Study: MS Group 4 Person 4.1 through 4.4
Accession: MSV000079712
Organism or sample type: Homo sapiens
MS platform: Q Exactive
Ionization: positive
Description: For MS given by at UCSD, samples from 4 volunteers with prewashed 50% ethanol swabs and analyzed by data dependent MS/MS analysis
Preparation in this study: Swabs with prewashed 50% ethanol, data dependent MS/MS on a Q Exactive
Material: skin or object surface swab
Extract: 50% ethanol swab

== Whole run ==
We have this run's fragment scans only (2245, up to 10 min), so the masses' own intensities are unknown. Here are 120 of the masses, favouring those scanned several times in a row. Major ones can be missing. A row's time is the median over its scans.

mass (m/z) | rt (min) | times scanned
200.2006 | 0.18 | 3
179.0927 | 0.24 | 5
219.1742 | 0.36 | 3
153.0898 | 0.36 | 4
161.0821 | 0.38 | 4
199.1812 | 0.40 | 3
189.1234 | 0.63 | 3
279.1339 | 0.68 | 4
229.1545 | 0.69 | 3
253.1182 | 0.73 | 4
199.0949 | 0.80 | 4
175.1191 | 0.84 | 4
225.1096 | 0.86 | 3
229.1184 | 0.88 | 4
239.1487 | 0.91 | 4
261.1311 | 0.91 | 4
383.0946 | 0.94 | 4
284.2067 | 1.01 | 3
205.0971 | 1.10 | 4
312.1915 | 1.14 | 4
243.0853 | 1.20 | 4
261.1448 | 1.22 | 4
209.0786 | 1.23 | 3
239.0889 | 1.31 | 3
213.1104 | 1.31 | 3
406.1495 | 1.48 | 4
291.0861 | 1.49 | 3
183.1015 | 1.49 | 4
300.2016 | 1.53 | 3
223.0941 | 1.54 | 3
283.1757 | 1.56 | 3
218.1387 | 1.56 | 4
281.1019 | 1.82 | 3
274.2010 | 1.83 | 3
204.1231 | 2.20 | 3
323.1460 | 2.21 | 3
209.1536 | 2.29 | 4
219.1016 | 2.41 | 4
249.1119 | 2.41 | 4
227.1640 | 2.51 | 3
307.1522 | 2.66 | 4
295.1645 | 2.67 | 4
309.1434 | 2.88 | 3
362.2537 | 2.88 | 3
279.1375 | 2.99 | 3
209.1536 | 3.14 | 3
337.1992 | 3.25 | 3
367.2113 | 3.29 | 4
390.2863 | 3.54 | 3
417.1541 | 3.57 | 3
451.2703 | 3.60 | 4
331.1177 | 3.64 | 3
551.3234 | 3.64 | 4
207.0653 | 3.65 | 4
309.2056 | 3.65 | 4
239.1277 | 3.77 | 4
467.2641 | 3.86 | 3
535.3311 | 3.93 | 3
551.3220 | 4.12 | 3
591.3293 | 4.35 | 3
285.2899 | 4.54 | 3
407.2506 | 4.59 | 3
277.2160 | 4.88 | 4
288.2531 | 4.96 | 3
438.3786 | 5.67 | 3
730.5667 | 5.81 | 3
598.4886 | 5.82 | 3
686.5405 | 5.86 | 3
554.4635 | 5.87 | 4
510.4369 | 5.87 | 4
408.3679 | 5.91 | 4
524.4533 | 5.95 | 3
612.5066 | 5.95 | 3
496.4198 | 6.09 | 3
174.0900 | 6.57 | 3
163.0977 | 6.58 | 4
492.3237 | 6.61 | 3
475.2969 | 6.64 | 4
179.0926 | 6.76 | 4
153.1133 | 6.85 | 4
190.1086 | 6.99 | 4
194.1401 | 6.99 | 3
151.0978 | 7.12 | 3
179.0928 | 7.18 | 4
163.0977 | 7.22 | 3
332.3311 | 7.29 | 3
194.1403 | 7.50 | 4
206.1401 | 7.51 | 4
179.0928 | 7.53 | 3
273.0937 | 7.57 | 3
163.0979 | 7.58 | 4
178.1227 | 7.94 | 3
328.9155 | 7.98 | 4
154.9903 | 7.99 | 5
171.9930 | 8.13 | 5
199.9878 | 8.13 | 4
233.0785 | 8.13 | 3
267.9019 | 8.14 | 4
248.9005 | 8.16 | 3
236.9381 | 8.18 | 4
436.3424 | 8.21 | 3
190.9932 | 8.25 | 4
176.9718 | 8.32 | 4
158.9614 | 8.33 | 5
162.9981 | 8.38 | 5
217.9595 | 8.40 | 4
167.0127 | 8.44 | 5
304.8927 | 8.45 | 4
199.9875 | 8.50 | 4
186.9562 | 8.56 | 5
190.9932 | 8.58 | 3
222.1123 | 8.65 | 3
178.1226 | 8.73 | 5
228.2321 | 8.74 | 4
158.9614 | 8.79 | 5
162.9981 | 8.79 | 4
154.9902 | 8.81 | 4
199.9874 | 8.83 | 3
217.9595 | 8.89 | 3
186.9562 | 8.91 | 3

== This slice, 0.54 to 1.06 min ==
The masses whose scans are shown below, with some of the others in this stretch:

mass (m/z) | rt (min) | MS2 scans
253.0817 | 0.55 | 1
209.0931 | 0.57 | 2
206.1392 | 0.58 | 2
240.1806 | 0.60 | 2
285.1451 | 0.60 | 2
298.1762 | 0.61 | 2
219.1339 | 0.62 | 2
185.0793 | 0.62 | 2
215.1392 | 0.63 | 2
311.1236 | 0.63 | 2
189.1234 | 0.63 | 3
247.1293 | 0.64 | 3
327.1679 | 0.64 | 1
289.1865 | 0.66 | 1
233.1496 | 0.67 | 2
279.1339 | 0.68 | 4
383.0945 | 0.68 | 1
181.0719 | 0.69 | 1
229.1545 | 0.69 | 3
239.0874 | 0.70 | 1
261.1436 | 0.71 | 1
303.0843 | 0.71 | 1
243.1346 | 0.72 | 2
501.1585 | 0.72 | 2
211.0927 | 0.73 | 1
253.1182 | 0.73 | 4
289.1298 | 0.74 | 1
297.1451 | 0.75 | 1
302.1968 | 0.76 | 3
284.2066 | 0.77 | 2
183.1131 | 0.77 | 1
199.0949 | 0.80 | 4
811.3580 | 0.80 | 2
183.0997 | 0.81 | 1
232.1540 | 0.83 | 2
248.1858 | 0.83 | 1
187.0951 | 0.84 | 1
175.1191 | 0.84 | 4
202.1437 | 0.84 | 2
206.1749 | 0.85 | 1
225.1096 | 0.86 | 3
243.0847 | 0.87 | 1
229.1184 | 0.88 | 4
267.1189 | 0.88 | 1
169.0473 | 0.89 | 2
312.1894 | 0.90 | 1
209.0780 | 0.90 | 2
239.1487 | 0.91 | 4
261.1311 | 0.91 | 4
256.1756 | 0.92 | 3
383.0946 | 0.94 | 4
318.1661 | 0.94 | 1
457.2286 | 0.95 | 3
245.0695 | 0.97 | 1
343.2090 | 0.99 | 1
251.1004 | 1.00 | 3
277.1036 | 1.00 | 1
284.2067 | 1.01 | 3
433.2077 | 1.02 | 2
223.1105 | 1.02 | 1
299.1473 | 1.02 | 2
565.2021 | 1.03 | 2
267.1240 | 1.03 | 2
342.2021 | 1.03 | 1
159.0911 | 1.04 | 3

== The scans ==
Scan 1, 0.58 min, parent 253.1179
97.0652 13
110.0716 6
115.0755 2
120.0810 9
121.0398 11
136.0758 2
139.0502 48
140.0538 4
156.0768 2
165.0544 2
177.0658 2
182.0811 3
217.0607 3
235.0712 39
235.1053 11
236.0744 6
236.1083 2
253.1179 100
Ion C12H17N2O4+, likely [M+H]+ of C12H16N2O4; structure open. A better scan would help confirm this.
Annotated peaks: 253.1179 C12H17N2O4+ precursor; 182.0811 C9H12NO3+; 139.0502 C6H7N2O2+; 136.0758 C8H10NO+; 121.0398 C6H5N2O+; 120.0810 C8H10N+; 115.0755 C6H11O2+; 97.0652 C6H9O+

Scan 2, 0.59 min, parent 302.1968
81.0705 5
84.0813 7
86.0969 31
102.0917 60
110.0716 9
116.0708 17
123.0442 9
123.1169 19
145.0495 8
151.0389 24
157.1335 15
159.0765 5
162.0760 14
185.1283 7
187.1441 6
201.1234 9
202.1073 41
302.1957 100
Ion formula probably C15H28NO5+.
Annotated peaks: 302.1957 C15H28NO5+ precursor; 202.1073 C9H16NO4+; 162.0760 C6H12NO4+; 151.0389 C8H7O3+; 145.0495 C6H9O4+; 123.1169 C9H15+; 123.0442 C7H7O2+; 116.0708 C5H10NO2+; 102.0917 C5H12NO+; 86.0969 C5H12N+; 84.0813 C5H10N+; 81.0705 C6H9+
Chance of each structure for C15H27NO5 [M+H]+: CC1(C)CC(O)CC(C)(C)N1CCOC(=O)CCC(=O)O, p=0.41; CC1(C)CC(OC(=O)CCC(=O)O)CC(C)(C)N1CCO, p=0.08; not listed, p=0.51

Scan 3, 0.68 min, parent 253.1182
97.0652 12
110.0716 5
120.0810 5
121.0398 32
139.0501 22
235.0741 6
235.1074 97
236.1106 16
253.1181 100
Ion C12H17N2O4+, likely [M+H]+ of C12H16N2O4; structure open.
Annotated peaks: 253.1181 C12H17N2O4+ precursor; 235.1074 C12H15N2O3+; 139.0501 C6H7N2O2+; 121.0398 C6H5N2O+; 120.0810 C8H10N+; 97.0652 C6H9O+

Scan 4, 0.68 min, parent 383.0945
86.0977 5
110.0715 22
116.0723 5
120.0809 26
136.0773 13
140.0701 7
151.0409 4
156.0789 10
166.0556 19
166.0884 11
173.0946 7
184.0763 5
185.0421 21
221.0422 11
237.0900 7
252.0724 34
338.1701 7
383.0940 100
Mass differences fit C6H10O5 to 221.0422. Small ions: 120.0809 C8H10N+. Often a marker: 120.0809 (phenylalanine immonium); isomers are possible.

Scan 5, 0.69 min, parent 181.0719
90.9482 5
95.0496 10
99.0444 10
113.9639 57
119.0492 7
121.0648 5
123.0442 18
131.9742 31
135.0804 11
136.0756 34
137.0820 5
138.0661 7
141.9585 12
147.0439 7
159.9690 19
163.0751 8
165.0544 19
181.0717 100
Ion formula probably C7H9N4O2+.

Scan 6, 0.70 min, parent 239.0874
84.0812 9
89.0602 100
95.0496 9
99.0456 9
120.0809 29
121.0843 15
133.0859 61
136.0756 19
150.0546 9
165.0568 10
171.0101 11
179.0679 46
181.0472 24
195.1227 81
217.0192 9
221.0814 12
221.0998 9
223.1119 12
Small ions: 133.0859 C6H13O3+. Often a marker: 133.0859 (polyethylene glycol unit); isomers are possible.

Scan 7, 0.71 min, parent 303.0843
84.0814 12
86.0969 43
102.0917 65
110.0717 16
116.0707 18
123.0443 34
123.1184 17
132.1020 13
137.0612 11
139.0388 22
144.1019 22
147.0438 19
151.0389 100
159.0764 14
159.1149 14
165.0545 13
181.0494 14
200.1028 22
Small ions: 159.0764 C6H11N2O3+, 144.1019 C7H14NO2+, 132.1020 C6H14NO2+, 123.0443 C7H7O2+, 116.0707 C5H10NO2+, 102.0917 C5H12NO+, 86.0969 C5H12N+, 84.0814 C5H10N+. Often a marker: 86.0969 (leucine or isoleucine immonium); isomers are possible.

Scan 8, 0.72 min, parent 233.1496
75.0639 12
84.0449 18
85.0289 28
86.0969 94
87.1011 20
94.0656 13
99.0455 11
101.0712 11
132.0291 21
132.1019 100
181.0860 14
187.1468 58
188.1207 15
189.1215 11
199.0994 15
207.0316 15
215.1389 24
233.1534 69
Mass differences fit H2O to 215.1389. Small ions: 132.1019 C6H14NO2+, 101.0712 C4H9N2O+, 86.0969 C5H12N+, 85.0289 C4H5O2+, 84.0449 C4H6NO+. Often a marker: 86.0969 (leucine or isoleucine immonium), 84.0449 (glutamate or glutamine fragment); isomers are possible.

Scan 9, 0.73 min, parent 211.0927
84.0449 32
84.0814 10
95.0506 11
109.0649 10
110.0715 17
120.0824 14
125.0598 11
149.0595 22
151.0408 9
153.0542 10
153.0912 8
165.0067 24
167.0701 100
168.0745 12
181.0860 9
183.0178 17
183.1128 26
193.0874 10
Unknown.

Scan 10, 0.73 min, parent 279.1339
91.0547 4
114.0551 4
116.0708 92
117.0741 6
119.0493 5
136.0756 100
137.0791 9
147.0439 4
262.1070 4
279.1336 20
tyrosyl-proline, C14H18N2O4, [M+H]+, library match (level 2). SMILES NC(Cc1ccc(O)cc1)C(=O)N1CCCC1C(=O)O.
Annotated peaks: 279.1336 C14H19N2O4+ precursor; 262.1070 C14H16NO4+; 147.0439 C9H7O2+; 136.0756 C8H10NO+ tyrosine immonium; 119.0493 C8H7O+; 116.0708 C5H10NO2+ (piece *N1CCCC1C(=O)O); 114.0551 C5H8NO2+ (piece *N1CCCC1C(=O)O); 91.0547 C7H7+ benzyl/tropylium

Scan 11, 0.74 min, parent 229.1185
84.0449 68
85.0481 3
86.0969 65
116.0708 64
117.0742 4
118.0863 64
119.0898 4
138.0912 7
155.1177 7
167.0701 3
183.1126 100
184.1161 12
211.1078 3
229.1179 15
C10H16N2O4, [M+H]+: Pyroglutamylvaline or an isomer (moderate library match). CC(C)C(NC(=O)C1CCC(=O)N1)C(=O)O. Compound class: Carboxylic acids and derivatives.
Annotated peaks: 229.1179 C10H17N2O4+ precursor; 211.1078 C10H15N2O3+; 183.1126 C9H15N2O2+; 155.1177 C8H15N2O+; 138.0912 C8H12NO+; 118.0863 C5H12NO2+; 116.0708 C5H10NO2+; 86.0969 C5H12N+; 84.0449 C4H6NO+

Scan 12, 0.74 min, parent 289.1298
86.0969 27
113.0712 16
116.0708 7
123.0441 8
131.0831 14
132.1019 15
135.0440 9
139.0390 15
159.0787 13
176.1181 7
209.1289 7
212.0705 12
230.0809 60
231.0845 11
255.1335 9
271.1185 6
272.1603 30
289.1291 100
Ion C14H17N4O3+, likely [M+H]+ of C14H16N4O3; structure open. A better scan would help confirm this.
Annotated peaks: 289.1291 C14H17N4O3+ precursor; 271.1185 C14H15N4O2+; 230.0809 C13H12NO3+; 212.0705 C13H10NO2+; 176.1181 C10H14N3+; 159.0787 C9H9N3+•; 139.0390 C7H7O3+; 135.0440 C8H7O2+; 123.0441 C7H7O2+; 116.0708 C5H10NO2+; 113.0712 C5H9N2O+; 86.0969 C5H12N+

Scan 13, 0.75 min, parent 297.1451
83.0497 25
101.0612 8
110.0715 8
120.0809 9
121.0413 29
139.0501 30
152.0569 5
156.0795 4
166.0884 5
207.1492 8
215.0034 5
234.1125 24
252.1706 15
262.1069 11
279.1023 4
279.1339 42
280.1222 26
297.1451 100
Ion formula probably C14H21N2O5+. The call may need more than this one scan.
Annotated peaks: 297.1451 C14H21N2O5+ precursor; 279.1339 C14H19N2O4+; 262.1069 C14H16NO4+; 234.1125 C13H16NO3+; 207.1492 C12H19N2O+; 139.0501 C6H7N2O2+; 120.0809 C8H10N+; 83.0497 C5H7O+

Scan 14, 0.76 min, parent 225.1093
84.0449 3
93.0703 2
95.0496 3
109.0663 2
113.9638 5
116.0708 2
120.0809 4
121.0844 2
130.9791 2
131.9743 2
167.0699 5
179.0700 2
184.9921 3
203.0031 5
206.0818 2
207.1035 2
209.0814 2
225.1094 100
Small ions: 120.0809 C8H10N+, 116.0708 C5H10NO2+. Often a marker: 120.0809 (phenylalanine immonium); isomers are possible.

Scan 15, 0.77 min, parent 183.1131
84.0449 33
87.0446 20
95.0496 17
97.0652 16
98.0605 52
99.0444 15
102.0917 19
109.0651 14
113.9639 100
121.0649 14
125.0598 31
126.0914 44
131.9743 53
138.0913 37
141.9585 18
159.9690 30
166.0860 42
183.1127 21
Mass differences fit NH3 to 166.0860, CH3NO to 138.0913. Small ions: 138.0913 C8H12NO+, 126.0914 C7H12NO+, 125.0598 C7H9O2+, 121.0649 C8H9O+, 109.0651 C7H9O+, 102.0917 C5H12NO+, 99.0444 C5H7O2+, 98.0605 C5H8NO+, 97.0652 C6H9O+, 95.0496 C6H7O+, 87.0446 C4H7O2+, 84.0449 C4H6NO+. Often a marker: 84.0449 (glutamate or glutamine fragment); isomers are possible.

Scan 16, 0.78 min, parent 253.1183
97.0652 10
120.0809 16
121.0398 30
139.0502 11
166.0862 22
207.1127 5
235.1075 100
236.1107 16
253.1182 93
Ion C12H17N2O4+, likely [M+H]+ of C12H16N2O4; structure open.
Annotated peaks: 253.1182 C12H17N2O4+ precursor; 235.1075 C12H15N2O3+; 207.1127 C11H15N2O2+; 166.0862 C9H12NO2+; 139.0502 C6H7N2O2+; 121.0398 C6H5N2O+; 120.0809 C8H10N+; 97.0652 C6H9O+

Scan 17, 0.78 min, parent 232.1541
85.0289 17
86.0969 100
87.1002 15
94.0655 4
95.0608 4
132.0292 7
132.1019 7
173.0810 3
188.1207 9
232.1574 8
Composition C11H22NO4+; not identified further.
Annotated peaks: 132.1019 C6H14NO2+; 132.0292 C4H6NO4+; 94.0655 C6H8N+; 86.0969 C5H12N+; 85.0289 C4H5O2+

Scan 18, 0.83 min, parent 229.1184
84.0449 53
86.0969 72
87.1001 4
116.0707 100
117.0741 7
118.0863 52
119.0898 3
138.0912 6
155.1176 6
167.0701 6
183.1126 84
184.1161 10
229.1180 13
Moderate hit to Pyroglutamylvaline, C(=O)(NC(C(=O)O)C(C)C)C1CCC(=O)N1; C10H16N2O4 as [M+H]+. The formula is firmer than the structure. Compound class: Carboxylic acids and derivatives.
Annotated peaks: 229.1180 C10H17N2O4+ precursor; 183.1126 C9H15N2O2+; 155.1176 C8H15N2O+; 138.0912 C8H12NO+; 118.0863 C5H12NO2+; 116.0707 C5H10NO2+; 86.0969 C5H12N+; 84.0449 C4H6NO+

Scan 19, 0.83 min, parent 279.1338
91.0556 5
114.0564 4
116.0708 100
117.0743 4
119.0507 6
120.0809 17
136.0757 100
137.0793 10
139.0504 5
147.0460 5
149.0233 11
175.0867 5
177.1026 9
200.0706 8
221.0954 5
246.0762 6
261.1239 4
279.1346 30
Level 3: C14H18N2O4 | [M+H]+ | tyrosyl-proline or isomer | NC(Cc1ccc(O)cc1)C(=O)N1CCCC1C(=O)O.
Annotated peaks: 279.1346 C14H19N2O4+ precursor; 149.0233 C8H5O3+; 136.0757 C8H10NO+; 120.0809 C8H10N+; 116.0708 C5H10NO2+

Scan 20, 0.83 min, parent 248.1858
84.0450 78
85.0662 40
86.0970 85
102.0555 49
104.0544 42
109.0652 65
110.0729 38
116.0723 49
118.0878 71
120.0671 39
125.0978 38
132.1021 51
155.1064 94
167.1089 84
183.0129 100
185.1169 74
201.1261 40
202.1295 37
Ion formula probably C12H26NO4+. A better scan would help confirm this.

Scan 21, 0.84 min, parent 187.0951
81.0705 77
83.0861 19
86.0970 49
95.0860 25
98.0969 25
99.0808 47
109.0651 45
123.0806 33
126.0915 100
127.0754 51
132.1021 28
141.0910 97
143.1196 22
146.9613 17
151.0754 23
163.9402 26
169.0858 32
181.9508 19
Mass differences fit H2O to 169.0858, CH2O2 to 141.0910. Small ions: 141.0910 C8H13O2+, 127.0754 C7H11O2+, 126.0915 C7H12NO+, 123.0806 C8H11O+, 109.0651 C7H9O+, 99.0808 C6H11O+, 95.0860 C7H11+, 83.0861 C6H11+, 81.0705 C6H9+.

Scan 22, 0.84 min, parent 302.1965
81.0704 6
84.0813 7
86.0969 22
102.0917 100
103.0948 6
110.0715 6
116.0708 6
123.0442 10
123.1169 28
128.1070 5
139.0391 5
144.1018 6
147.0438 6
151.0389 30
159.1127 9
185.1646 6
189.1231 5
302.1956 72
Tentatively CC1(C)CC(OC(=O)CCC(=O)O)CC(C)(C)N1CCO (C15H27NO5, [M+H]+).
Annotated peaks: 302.1956 C15H28NO5+ precursor; 151.0389 C8H7O3+; 147.0438 C9H7O2+; 144.1018 C7H14NO2+; 139.0391 C7H7O3+; 128.1070 C7H14NO+; 123.1169 C9H15+; 123.0442 C7H7O2+; 116.0708 C5H10NO2+; 102.0917 C5H12NO+; 86.0969 C5H12N+; 84.0813 C5H10N+; 81.0704 C6H9+
Chance of each structure for C15H27NO5 [M+H]+: CC1(C)CC(OC(=O)CCC(=O)O)CC(C)(C)N1CCO, p=0.69; not listed, p=0.31

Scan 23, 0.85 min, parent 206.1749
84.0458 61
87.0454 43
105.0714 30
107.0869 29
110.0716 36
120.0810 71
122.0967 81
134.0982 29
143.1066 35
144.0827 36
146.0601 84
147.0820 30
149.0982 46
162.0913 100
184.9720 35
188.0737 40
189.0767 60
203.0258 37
Ion formula probably C10H24NO3+. A better scan would help confirm this. Much of the strong signal is not assigned to this ion.

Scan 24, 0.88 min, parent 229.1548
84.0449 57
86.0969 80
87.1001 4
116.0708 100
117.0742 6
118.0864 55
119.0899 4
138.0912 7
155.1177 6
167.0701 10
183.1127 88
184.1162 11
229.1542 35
Ion C11H21N2O3+, likely [M+H]+ of C11H20N2O3; structure open. Class: Carboxylic acids and derivatives.
Annotated peaks: 229.1542 C11H21N2O3+ precursor; 183.1127 C9H15N2O2+; 155.1177 C8H15N2O+; 138.0912 C8H12NO+; 118.0864 C5H12NO2+; 116.0708 C5H10NO2+; 86.0969 C5H12N+; 84.0449 C4H6NO+

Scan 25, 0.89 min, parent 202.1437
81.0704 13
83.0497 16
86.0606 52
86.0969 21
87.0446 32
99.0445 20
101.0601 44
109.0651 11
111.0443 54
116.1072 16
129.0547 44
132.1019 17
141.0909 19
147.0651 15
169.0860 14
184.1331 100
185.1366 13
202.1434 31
Ion C10H20NO3+, likely [M+H]+ of C10H19NO3; structure open.
Annotated peaks: 202.1434 C10H20NO3+ precursor; 184.1331 C10H18NO2+; 141.0909 C8H13O2+; 132.1019 C6H14NO2+; 129.0547 C6H9O3+; 116.1072 C6H14NO+; 111.0443 C6H7O2+; 109.0651 C7H9O+; 101.0601 C5H9O2+; 99.0445 C5H7O2+; 87.0446 C4H7O2+; 86.0969 C5H12N+; 86.0606 C4H8NO+; 83.0497 C5H7O+; 81.0704 C6H9+

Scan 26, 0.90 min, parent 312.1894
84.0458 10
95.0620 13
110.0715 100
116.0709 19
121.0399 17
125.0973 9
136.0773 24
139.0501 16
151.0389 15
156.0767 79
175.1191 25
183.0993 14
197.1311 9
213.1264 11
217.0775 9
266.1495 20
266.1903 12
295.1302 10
Small ions: 116.0709 C5H10NO2+.

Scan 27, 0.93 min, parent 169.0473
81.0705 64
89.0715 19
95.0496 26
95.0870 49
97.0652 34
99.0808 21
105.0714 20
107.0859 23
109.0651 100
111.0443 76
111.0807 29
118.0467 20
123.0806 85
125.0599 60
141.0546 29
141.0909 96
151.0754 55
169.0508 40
Ion formula probably C6H10NaO4+. A better scan would help confirm this. Much of the strong signal is not assigned to this ion.

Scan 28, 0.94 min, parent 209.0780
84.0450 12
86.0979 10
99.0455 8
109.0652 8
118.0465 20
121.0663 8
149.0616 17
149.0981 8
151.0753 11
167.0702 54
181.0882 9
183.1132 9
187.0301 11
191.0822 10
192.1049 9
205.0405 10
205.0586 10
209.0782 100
Small ions: 109.0652 C7H9O+.

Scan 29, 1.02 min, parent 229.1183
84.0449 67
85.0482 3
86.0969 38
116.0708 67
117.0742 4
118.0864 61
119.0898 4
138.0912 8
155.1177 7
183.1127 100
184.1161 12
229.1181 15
Level 3: C10H16N2O4 | [M+H]+ | Pyroglutamylvaline or isomer | CC(C)C(NC(=O)C1CCC(=O)N1)C(=O)O.
Annotated peaks: 229.1181 C10H17N2O4+ precursor; 183.1127 C9H15N2O2+; 155.1177 C8H15N2O+; 138.0912 C8H12NO+; 118.0864 C5H12NO2+; 116.0708 C5H10NO2+; 86.0969 C5H12N+; 84.0449 C4H6NO+

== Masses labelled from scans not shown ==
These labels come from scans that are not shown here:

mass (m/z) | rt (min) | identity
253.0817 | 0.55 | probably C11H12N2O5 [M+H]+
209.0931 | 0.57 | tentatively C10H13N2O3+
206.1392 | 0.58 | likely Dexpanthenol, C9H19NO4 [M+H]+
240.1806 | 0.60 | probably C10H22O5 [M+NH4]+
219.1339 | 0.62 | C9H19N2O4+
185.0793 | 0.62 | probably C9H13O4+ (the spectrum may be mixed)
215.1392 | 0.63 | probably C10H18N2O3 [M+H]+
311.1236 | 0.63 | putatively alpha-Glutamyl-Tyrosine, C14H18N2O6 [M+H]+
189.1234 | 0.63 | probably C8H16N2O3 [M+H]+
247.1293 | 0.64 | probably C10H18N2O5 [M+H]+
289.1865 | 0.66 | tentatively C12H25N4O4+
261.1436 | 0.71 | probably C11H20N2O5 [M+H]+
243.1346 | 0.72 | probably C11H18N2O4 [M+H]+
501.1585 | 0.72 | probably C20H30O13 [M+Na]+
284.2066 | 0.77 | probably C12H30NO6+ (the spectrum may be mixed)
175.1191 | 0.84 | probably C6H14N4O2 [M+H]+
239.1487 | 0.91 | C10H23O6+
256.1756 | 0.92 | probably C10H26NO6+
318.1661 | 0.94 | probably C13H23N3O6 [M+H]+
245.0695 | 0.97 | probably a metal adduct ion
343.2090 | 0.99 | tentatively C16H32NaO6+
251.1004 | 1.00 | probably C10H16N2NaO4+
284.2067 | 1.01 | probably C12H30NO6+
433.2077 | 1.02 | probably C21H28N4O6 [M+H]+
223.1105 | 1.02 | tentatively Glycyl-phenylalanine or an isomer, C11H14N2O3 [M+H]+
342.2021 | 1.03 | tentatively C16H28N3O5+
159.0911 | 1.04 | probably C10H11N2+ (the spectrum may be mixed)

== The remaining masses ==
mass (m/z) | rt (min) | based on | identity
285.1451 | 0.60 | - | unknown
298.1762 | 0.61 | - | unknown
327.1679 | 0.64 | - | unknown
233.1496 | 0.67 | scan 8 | unknown
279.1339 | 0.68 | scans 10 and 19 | putatively tyrosyl-proline, C14H18N2O4 [M+H]+
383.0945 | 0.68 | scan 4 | unknown
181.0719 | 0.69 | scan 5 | tentatively C7H9N4O2+
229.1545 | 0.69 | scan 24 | probably C11H20N2O3 [M+H]+
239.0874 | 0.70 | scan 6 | unknown
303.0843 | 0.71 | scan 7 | unknown
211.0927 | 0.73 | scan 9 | unknown
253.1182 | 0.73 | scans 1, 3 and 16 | probably C12H16N2O4 [M+H]+
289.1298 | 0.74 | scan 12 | probably C14H16N4O3 [M+H]+
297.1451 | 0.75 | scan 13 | tentatively C14H21N2O5+
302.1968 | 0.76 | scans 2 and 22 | tentatively CC1(C)CC(OC(=O)CCC(=O)O)CC(C)(C)N1CCO, C15H27NO5 [M+H]+, usually a lab contaminant
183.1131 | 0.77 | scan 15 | unknown
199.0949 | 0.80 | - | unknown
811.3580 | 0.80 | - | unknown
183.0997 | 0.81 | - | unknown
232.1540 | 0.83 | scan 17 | C11H22NO4+
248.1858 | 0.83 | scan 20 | tentatively C12H26NO4+
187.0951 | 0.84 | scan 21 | unknown
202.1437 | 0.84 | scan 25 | probably C10H19NO3 [M+H]+
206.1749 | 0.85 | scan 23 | tentatively C10H24NO3+ (the spectrum may be mixed)
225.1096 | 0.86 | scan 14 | unknown
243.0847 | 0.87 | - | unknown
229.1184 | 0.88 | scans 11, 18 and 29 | tentatively Pyroglutamylvaline or an isomer, C10H16N2O4 [M+H]+
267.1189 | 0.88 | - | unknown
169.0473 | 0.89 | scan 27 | tentatively C6H10NaO4+ (the spectrum may be mixed)
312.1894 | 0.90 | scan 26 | unknown
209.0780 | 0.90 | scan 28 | unknown
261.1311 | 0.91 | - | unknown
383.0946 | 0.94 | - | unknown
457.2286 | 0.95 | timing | probably [2M+H]+ of the molecule that gives 229.1184 (tentatively Pyroglutamylvaline or an isomer)
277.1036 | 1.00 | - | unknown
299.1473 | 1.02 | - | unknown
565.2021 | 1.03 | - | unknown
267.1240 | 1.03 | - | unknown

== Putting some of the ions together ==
- At 0.88 min, 2 masses probably come from one molecule, tentatively Pyroglutamylvaline or an isomer (C10H16N2O4): 229.1184 [M+H]+ and 457.2286 [2M+H]+.